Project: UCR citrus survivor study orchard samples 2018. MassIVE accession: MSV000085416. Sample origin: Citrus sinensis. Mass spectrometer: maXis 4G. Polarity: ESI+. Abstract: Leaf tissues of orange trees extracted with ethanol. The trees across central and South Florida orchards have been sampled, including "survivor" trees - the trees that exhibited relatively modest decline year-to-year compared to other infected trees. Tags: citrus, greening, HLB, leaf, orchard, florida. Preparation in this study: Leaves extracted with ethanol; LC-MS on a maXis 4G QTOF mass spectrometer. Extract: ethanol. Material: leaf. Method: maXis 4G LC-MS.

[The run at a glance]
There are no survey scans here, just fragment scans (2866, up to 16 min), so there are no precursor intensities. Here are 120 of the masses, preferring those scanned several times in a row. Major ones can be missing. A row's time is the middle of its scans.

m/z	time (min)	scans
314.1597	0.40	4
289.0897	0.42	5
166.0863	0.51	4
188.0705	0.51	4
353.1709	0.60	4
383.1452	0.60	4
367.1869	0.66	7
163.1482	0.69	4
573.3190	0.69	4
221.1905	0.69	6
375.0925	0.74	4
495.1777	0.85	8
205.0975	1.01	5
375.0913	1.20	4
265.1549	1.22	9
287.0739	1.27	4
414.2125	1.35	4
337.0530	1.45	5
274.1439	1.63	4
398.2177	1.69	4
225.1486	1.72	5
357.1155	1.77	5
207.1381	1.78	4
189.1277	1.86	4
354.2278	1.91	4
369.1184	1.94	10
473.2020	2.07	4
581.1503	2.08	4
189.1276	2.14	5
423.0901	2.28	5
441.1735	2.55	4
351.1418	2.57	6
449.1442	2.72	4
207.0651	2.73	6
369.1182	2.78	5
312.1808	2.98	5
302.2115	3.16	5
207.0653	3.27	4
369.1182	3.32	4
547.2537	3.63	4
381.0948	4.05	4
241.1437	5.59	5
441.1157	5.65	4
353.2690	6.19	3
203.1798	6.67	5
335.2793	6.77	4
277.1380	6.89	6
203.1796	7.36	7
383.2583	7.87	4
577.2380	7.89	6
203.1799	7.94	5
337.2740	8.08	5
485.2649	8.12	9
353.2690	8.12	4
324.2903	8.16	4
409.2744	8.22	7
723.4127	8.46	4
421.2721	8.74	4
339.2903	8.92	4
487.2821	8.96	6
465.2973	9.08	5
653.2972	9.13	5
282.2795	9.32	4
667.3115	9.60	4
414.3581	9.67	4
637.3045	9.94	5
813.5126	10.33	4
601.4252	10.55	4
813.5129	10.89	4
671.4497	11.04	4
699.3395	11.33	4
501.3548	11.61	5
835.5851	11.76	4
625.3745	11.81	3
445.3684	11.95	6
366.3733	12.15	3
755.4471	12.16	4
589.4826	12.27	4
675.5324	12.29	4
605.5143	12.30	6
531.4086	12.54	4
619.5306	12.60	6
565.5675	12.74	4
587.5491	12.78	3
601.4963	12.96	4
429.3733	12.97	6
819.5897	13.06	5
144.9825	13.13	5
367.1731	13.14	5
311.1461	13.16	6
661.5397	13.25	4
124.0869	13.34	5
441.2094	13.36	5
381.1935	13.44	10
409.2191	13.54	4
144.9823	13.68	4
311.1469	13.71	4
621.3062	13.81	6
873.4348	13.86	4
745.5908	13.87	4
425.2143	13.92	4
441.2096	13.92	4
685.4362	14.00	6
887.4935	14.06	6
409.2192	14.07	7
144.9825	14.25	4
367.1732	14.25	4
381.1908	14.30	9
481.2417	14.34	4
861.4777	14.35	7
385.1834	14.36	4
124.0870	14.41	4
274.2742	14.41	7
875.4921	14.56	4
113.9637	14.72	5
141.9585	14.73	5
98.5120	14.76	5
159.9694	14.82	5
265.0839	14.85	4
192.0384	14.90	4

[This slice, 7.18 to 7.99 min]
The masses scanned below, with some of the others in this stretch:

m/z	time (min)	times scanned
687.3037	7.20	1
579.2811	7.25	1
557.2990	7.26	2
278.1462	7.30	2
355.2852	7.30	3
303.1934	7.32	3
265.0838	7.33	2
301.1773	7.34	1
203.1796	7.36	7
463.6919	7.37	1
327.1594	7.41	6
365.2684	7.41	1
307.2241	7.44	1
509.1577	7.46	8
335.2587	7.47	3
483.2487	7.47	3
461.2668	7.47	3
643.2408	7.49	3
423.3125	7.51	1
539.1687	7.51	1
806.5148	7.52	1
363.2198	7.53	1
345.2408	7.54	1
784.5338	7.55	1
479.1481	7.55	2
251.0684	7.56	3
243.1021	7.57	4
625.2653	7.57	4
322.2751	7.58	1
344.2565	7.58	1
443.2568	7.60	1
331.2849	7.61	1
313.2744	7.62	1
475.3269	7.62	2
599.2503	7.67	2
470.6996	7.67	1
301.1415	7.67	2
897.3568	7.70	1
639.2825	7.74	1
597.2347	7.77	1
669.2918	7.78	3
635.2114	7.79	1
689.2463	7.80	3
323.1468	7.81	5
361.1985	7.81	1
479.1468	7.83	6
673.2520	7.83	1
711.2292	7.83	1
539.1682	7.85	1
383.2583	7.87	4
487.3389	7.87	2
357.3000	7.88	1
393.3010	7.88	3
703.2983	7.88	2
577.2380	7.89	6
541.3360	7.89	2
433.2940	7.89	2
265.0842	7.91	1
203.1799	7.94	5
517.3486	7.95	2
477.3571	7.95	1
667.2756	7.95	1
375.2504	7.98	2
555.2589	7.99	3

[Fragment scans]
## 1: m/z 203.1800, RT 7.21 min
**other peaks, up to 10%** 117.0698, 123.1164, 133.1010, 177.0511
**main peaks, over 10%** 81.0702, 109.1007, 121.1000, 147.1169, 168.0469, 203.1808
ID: Mass differences fit C4H8 to 147.1169. Small ions: 147.1169 C11H15+, 133.1010 C10H13+, 123.1164 C9H15+, 117.0698 C9H9+, 109.1007 C8H13+, 81.0702 C6H9+. Formula: undetermined. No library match.

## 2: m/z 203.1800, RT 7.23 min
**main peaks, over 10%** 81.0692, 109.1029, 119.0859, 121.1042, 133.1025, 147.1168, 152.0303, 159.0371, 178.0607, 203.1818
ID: Mass differences fit C4H8 to 147.1168. Small ions: 147.1168 C11H15+, 119.0859 C9H11+, 81.0692 C6H9+. Formula: undetermined. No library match.

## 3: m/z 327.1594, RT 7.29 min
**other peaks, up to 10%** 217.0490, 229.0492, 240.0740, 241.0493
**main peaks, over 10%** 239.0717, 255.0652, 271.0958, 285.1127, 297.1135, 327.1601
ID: Ion C20H23O4+, likely [M+H]+ of C20H22O4; structure open.

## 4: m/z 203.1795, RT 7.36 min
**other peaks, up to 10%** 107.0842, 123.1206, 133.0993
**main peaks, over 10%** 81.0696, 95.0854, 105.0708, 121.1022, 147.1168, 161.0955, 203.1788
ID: The ion is C15H23+. A better scan would help confirm this.

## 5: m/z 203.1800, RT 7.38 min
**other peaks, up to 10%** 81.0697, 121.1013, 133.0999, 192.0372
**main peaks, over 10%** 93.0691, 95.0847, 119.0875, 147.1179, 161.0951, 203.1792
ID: The ion is C15H23+.

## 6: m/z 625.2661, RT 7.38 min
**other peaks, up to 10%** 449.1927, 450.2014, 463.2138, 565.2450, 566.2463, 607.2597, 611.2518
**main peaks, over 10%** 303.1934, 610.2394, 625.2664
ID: Tentative composition C35H37N4O7+. Estimated probability 0.73.
Assigned peaks: 625.2664: C35H37N4O7+ precursor; 611.2518: C34H35N4O7+ loss of CH2; 610.2394: C34H34N4O7+•; 565.2450: C33H33N4O5+ loss of C2H4O2; 450.2014: C25H28N3O5+; 449.1927: C25H27N3O5+•; 303.1934: C17H25N3O2+•

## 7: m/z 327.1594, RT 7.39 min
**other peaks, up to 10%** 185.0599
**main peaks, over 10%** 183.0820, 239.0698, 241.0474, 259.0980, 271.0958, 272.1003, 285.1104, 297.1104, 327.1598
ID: The ion is C20H23O4+. A better scan would help confirm this.

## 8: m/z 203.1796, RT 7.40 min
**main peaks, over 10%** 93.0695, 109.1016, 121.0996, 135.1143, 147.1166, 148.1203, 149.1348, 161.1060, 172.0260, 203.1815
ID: Mass differences fit C4H8 to 147.1166. Small ions: 147.1166 C11H15+, 109.1016 C8H13+, 93.0695 C7H9+. Formula: undetermined. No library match.

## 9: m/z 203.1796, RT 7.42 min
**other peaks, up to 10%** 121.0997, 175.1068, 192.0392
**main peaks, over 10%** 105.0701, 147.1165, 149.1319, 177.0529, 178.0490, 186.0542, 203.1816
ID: Mass differences fit C4H8 to 147.1165. Small ions: 149.1319 C11H17+, 147.1165 C11H15+, 105.0701 C8H9+. Formula: undetermined. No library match.

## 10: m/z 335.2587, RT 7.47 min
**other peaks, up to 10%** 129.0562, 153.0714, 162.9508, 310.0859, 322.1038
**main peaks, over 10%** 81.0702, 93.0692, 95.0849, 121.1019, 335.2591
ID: Tentative composition C21H35O3+.

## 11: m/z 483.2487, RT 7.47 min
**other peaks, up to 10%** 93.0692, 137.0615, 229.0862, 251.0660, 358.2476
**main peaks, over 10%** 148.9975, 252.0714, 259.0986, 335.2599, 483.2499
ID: [M+Na]+ of C23H41O7P; a weak lead is CCC=CCC=CCC=CCCCCCCCC(=O)OCC(O)COP(=O)(O)OCC or something close to it. Estimated probability 0.52. Likely class: Glycerophospholipids. A better scan would help confirm this.
Assigned peaks: 483.2499: C23H41NaO7P+ precursor; 251.0660: C7H17NaO6P+; 229.0862: C14H13O3+; 148.9975: C2H7NaO4P+; 93.0692: C7H9+
Ranked candidates for C23H41O7P [M+Na]+: CCC=CCC=CCC=CCCCCCCCC(=O)OCC(O)COP(=O)(O)OCC (0.39); none of these (0.61)

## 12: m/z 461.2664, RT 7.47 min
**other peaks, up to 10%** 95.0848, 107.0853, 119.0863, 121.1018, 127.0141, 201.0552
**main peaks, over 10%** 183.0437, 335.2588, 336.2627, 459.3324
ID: Comes out with scan 11, and together they fit one molecule, C23H41O7P, as [M+Na]+ there and [M+H]+ here. The ion is then C23H42O7P+.
Assigned peaks: 335.2588: C21H35O3+; 201.0552: C12H9O3+; 183.0437: C12H7O2+; 121.1018: C9H13+; 95.0848: C7H11+
Ranked candidates for C23H41O7P [M+H]+: CCC=CCC=CCC=CCCCCCCCC(=O)OCC(O)COP(=O)(O)OCC (0.44); CCC=CCC=CCC=CCCCCCCCC(=O)OC(CO)COP(=O)(O)OCC (in silico) (0.04); none of these (0.52)

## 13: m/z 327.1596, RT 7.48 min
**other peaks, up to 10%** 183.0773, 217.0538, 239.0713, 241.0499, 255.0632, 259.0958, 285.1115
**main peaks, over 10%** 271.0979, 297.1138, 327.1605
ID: The ion is C20H23O4+. A better scan would help confirm this.

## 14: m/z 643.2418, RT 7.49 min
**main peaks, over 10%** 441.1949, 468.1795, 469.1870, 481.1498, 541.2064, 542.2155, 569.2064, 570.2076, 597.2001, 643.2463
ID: Mass differences fit C2H6O to 597.2001. Formula: undetermined. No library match.

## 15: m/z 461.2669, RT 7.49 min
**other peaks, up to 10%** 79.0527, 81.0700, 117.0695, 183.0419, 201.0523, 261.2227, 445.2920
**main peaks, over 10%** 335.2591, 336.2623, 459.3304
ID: Comes out with scan 11, and the two masses fit one molecule, C23H41O7P, as [M+Na]+ there and [M+H]+ here. [M+H]+ of C23H41O7P; a weak lead is CCC=CCC=CCC=CCCCCCCCC(=O)OCC(O)COP(=O)(O)OCC or something close to it. Estimated probability 0.50. Likely class: Glycerophospholipids. A better scan would help confirm this.
Assigned peaks: 335.2591: C21H35O3+; 201.0523: C5H14O6P+; 183.0419: C5H12O5P+; 117.0695: C9H9+; 81.0700: C6H9+

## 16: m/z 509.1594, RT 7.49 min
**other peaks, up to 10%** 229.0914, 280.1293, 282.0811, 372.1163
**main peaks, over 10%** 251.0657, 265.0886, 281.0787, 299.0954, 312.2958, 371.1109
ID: Tentative formulas, best first: C23H29N2O9S+, score 0.22. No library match.

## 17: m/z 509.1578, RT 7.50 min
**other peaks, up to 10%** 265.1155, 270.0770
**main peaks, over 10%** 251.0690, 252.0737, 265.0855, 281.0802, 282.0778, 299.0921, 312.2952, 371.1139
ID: Reads as metal adduct ion. Estimated probability 0.57.

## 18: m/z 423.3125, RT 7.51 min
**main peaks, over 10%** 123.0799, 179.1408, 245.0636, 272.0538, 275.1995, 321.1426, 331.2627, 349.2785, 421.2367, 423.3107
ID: Tentative composition C25H43O5+. A better scan would help confirm this.

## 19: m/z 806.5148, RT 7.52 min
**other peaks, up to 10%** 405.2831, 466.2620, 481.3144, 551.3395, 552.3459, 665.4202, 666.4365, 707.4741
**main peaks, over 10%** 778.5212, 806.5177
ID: Mass differences fit CO to 778.5212. Formula: undetermined. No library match.

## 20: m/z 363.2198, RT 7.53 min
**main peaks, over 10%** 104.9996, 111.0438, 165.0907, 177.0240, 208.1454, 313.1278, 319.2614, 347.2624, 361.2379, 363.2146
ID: Small ions: 111.0438 C6H7O2+. Formula: undetermined. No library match.

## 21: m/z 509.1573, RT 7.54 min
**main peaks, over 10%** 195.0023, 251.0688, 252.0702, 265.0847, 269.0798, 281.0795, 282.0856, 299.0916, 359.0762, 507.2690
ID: Formula: undetermined. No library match.

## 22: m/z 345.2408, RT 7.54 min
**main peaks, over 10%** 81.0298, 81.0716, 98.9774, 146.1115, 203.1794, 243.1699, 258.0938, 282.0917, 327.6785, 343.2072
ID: Tentative composition C22H33O3+. A better scan would help confirm this.

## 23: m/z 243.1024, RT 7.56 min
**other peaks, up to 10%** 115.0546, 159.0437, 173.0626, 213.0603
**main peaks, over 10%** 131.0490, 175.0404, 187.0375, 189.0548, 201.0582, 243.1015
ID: The ion is C15H15O3+. A better scan would help confirm this. Estimated probability 0.98.
Assigned peaks: 243.1015: C15H15O3+ precursor; 189.0548: C11H9O3+ loss of C4H6; 159.0437: C10H7O2+ loss of C5H8O; 131.0490: C9H7O+; 115.0546: C9H7+
Ranked candidates for C15H16O4 [M+H-H2O]+: Auraptenol, C=C(C)C(O)Cc1c(OC)ccc2ccc(=O)oc12 (0.19); Micromarin F, COc1ccc2ccc(=O)oc2c1CC=C(C)CO (0.06); none of these (0.75)

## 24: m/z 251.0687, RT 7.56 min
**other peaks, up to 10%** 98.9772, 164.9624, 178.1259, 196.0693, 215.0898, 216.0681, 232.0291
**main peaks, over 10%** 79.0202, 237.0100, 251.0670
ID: The ion is C14H12NaO3+. Another ion of the same compound would help confirm this.

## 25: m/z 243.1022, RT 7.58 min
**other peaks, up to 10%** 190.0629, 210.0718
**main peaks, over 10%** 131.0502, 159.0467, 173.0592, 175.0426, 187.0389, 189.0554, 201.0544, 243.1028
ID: The ion is C15H15O3+. A better scan would help confirm this. Estimated probability 0.98.
Assigned peaks: 243.1028: C15H15O3+ precursor; 201.0544: C12H9O3+ loss of C3H6; 189.0554: C11H9O3+ loss of C4H6; 187.0389: C11H7O3+ loss of C4H8; 173.0592: C11H9O2+ loss of C4H6O
Ranked candidates for C15H16O4 [M+H-H2O]+: Auraptenol, C=C(C)C(O)Cc1c(OC)ccc2ccc(=O)oc12 (0.19); Micromarin F, COc1ccc2ccc(=O)oc2c1CC=C(C)CO (0.06); none of these (0.75)

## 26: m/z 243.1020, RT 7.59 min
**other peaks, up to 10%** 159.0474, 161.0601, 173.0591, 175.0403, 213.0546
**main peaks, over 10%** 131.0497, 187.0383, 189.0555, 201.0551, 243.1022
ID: The ion is C15H15O3+. A better scan would help confirm this.

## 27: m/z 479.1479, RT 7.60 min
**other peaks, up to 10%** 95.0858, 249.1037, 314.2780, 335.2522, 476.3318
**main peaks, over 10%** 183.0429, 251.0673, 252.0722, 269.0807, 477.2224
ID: Tentative composition C28H24NaO6+. A better scan would help confirm this. Estimated probability 0.85.
Assigned peaks: 269.0807: C16H13O4+; 251.0673: C14H12NaO3+; 183.0429: C12H7O2+; 95.0858: C7H11+

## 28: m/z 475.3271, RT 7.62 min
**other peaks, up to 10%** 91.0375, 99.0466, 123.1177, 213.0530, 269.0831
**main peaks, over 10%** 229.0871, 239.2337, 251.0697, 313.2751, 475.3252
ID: Tentative composition C25H47O8+.

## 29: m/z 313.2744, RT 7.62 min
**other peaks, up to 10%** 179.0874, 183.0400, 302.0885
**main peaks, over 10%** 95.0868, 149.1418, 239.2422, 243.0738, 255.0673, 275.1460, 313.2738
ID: The ion is C19H37O3+. Another ion of the same compound would help confirm this.

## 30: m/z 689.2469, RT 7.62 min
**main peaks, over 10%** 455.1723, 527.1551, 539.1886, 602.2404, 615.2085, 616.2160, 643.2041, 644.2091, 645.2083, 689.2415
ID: Mass differences fit C2H6O to 643.2041. Tentative formulas, best first: C38H38N2NaO9+, score 0.55. The first would be C38H38N2O9 as [M+Na]+. Assuming C38H38N2NaO9+: fragment formulas: 645.2083 C37H34NaO9+, 643.2041 C36H32N2NaO8+, 615.2085 C35H32N2NaO7+, 455.1723 C29H24N2NaO2+. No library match.

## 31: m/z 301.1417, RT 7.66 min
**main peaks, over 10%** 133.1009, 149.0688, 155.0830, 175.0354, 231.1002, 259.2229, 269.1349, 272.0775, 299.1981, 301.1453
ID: Mass differences fit C6H10O4 to 155.0830. Small ions: 133.1009 C10H13+. Formula: undetermined. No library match.

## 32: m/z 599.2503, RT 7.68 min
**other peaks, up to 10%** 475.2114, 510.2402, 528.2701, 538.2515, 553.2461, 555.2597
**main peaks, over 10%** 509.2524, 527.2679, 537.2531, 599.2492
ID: Tentative composition C33H35N4O7+. Estimated probability 0.54. Likely class: Tetrapyrroles and derivatives.
Assigned peaks: 599.2492: C33H35N4O7+ precursor; 555.2597: C32H35N4O5+ loss of CO2; 553.2461: C32H33N4O5+ loss of CH2O2; 510.2402: C31H32N3O4+ loss of C2H3NO3; 509.2524: C31H33N4O3+ loss of C2H2O4
Ranked candidates for C33H34N4O7 [M+H]+: C=CC1=C(C)C(=O)N=C1C=c1[nH]c(=CC2=C(CCC(=O)O)C3(C)OC4(C=C3N2)NC(=O)C(C=C)=C4C)c(CCC(=O)O)c1C (0.10); none of these (0.90)

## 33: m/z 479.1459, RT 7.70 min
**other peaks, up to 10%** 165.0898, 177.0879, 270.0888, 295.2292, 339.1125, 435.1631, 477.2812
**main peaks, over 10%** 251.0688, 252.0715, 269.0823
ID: The ion is C28H24NaO6+. A better scan would help confirm this. Estimated probability 0.96.
Assigned peaks: 177.0879: C9H14NaO2+

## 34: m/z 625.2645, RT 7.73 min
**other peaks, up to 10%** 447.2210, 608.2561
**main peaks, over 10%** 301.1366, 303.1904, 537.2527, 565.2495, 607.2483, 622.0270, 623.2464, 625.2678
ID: Tentative composition C35H37N4O7+. A better scan would help confirm this.

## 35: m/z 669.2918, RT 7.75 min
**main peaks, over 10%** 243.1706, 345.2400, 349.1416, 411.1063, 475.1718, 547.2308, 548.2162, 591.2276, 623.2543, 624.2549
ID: Tentative composition C37H41N4O8+. A better scan would help confirm this.

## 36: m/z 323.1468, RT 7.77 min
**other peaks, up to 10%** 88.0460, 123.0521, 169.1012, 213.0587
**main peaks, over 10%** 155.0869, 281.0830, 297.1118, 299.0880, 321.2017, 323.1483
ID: Small ions: 169.1012 C13H13+. Formula: undetermined. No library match.

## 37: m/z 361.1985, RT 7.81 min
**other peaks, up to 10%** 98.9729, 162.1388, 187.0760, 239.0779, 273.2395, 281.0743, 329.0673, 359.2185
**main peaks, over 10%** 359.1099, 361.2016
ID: Formula: undetermined. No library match.

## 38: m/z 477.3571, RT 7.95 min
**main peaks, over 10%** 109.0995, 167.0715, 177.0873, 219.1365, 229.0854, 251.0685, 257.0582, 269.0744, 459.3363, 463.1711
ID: Tentative composition C29H49O5+. Much of the strong signal is not assigned to this ion.

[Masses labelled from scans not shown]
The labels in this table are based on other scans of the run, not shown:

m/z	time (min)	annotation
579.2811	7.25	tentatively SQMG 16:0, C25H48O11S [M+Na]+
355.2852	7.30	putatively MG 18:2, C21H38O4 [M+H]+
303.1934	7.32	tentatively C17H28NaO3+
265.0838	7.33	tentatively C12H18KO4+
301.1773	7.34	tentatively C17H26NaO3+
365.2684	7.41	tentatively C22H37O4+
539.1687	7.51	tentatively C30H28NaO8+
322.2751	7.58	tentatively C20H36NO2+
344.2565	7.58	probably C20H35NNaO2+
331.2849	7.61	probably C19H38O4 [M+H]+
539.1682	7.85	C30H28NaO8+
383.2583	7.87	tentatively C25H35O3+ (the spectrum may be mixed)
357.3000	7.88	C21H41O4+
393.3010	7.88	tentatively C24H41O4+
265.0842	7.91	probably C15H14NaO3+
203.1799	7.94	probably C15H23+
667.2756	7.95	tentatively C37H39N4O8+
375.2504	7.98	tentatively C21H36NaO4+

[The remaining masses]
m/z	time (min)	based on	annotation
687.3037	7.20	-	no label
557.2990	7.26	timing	probably [M+H]+ of the molecule that gives 579.2811 (tentatively SQMG 16:0)
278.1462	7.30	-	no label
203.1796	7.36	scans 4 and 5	probably C15H23+
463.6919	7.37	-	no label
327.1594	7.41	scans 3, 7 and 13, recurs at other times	probably C20H22O4 [M+H]+ (perhaps background, or a peak's tail)
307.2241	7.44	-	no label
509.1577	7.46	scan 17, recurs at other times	probably a metal adduct ion (perhaps background, or a peak's tail)
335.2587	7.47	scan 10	tentatively C21H35O3+
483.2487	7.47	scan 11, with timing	probably [M+Na]+ of the molecule that gives 461.2668 (tentatively CCC=CCC=CCC=CCCCCCCCC(=O)OCC(O)COP(=O)(O)OCC or an isomer)
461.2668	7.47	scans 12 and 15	tentatively CCC=CCC=CCC=CCCCCCCCC(=O)OCC(O)COP(=O)(O)OCC or an isomer, C23H41O7P [M+H]+
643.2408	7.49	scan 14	no label
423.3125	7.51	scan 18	tentatively C25H43O5+
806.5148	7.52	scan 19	no label
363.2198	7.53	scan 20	no label
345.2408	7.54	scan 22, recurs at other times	tentatively C22H33O3+ (perhaps background, or a peak's tail)
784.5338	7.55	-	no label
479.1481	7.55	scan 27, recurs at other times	tentatively C28H24NaO6+ (perhaps background, or a peak's tail)
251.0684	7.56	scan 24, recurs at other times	probably C14H12NaO3+ (perhaps background, or a peak's tail)
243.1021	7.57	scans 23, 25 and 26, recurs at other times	probably C15H15O3+ (perhaps background, or a peak's tail)
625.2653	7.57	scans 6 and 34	tentatively C35H37N4O7+
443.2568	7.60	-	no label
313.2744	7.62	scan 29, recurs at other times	probably C19H37O3+ (perhaps background, or a peak's tail)
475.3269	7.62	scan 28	tentatively C25H47O8+
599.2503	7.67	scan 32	tentatively C33H35N4O7+
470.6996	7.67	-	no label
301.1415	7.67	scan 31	no label
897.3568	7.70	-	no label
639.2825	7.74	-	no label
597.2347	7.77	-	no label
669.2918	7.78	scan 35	tentatively C37H41N4O8+
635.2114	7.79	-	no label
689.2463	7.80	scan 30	no label
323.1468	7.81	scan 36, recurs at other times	no label (perhaps background, or a peak's tail)
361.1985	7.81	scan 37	no label
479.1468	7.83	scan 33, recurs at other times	probably C28H24NaO6+ (perhaps background, or a peak's tail)
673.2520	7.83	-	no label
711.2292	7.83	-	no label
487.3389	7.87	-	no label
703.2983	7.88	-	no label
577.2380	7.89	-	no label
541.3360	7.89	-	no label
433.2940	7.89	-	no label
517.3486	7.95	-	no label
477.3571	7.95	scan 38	tentatively C29H49O5+ (the spectrum may be mixed)
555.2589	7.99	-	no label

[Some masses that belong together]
- At 7.25 min, 2 masses probably come from one molecule, tentatively SQMG 16:0 (C25H48O11S): 579.2811 [M+Na]+ and 557.2990 [M+H]+.
- At 7.47 min, 2 masses probably come from one molecule, tentatively CCC=CCC=CCC=CCCCCCCCC(=O)OCC(O)COP(=O)(O)OCC or an isomer (C23H41O7P): 461.2668 [M+H]+ and 483.2487 [M+Na]+.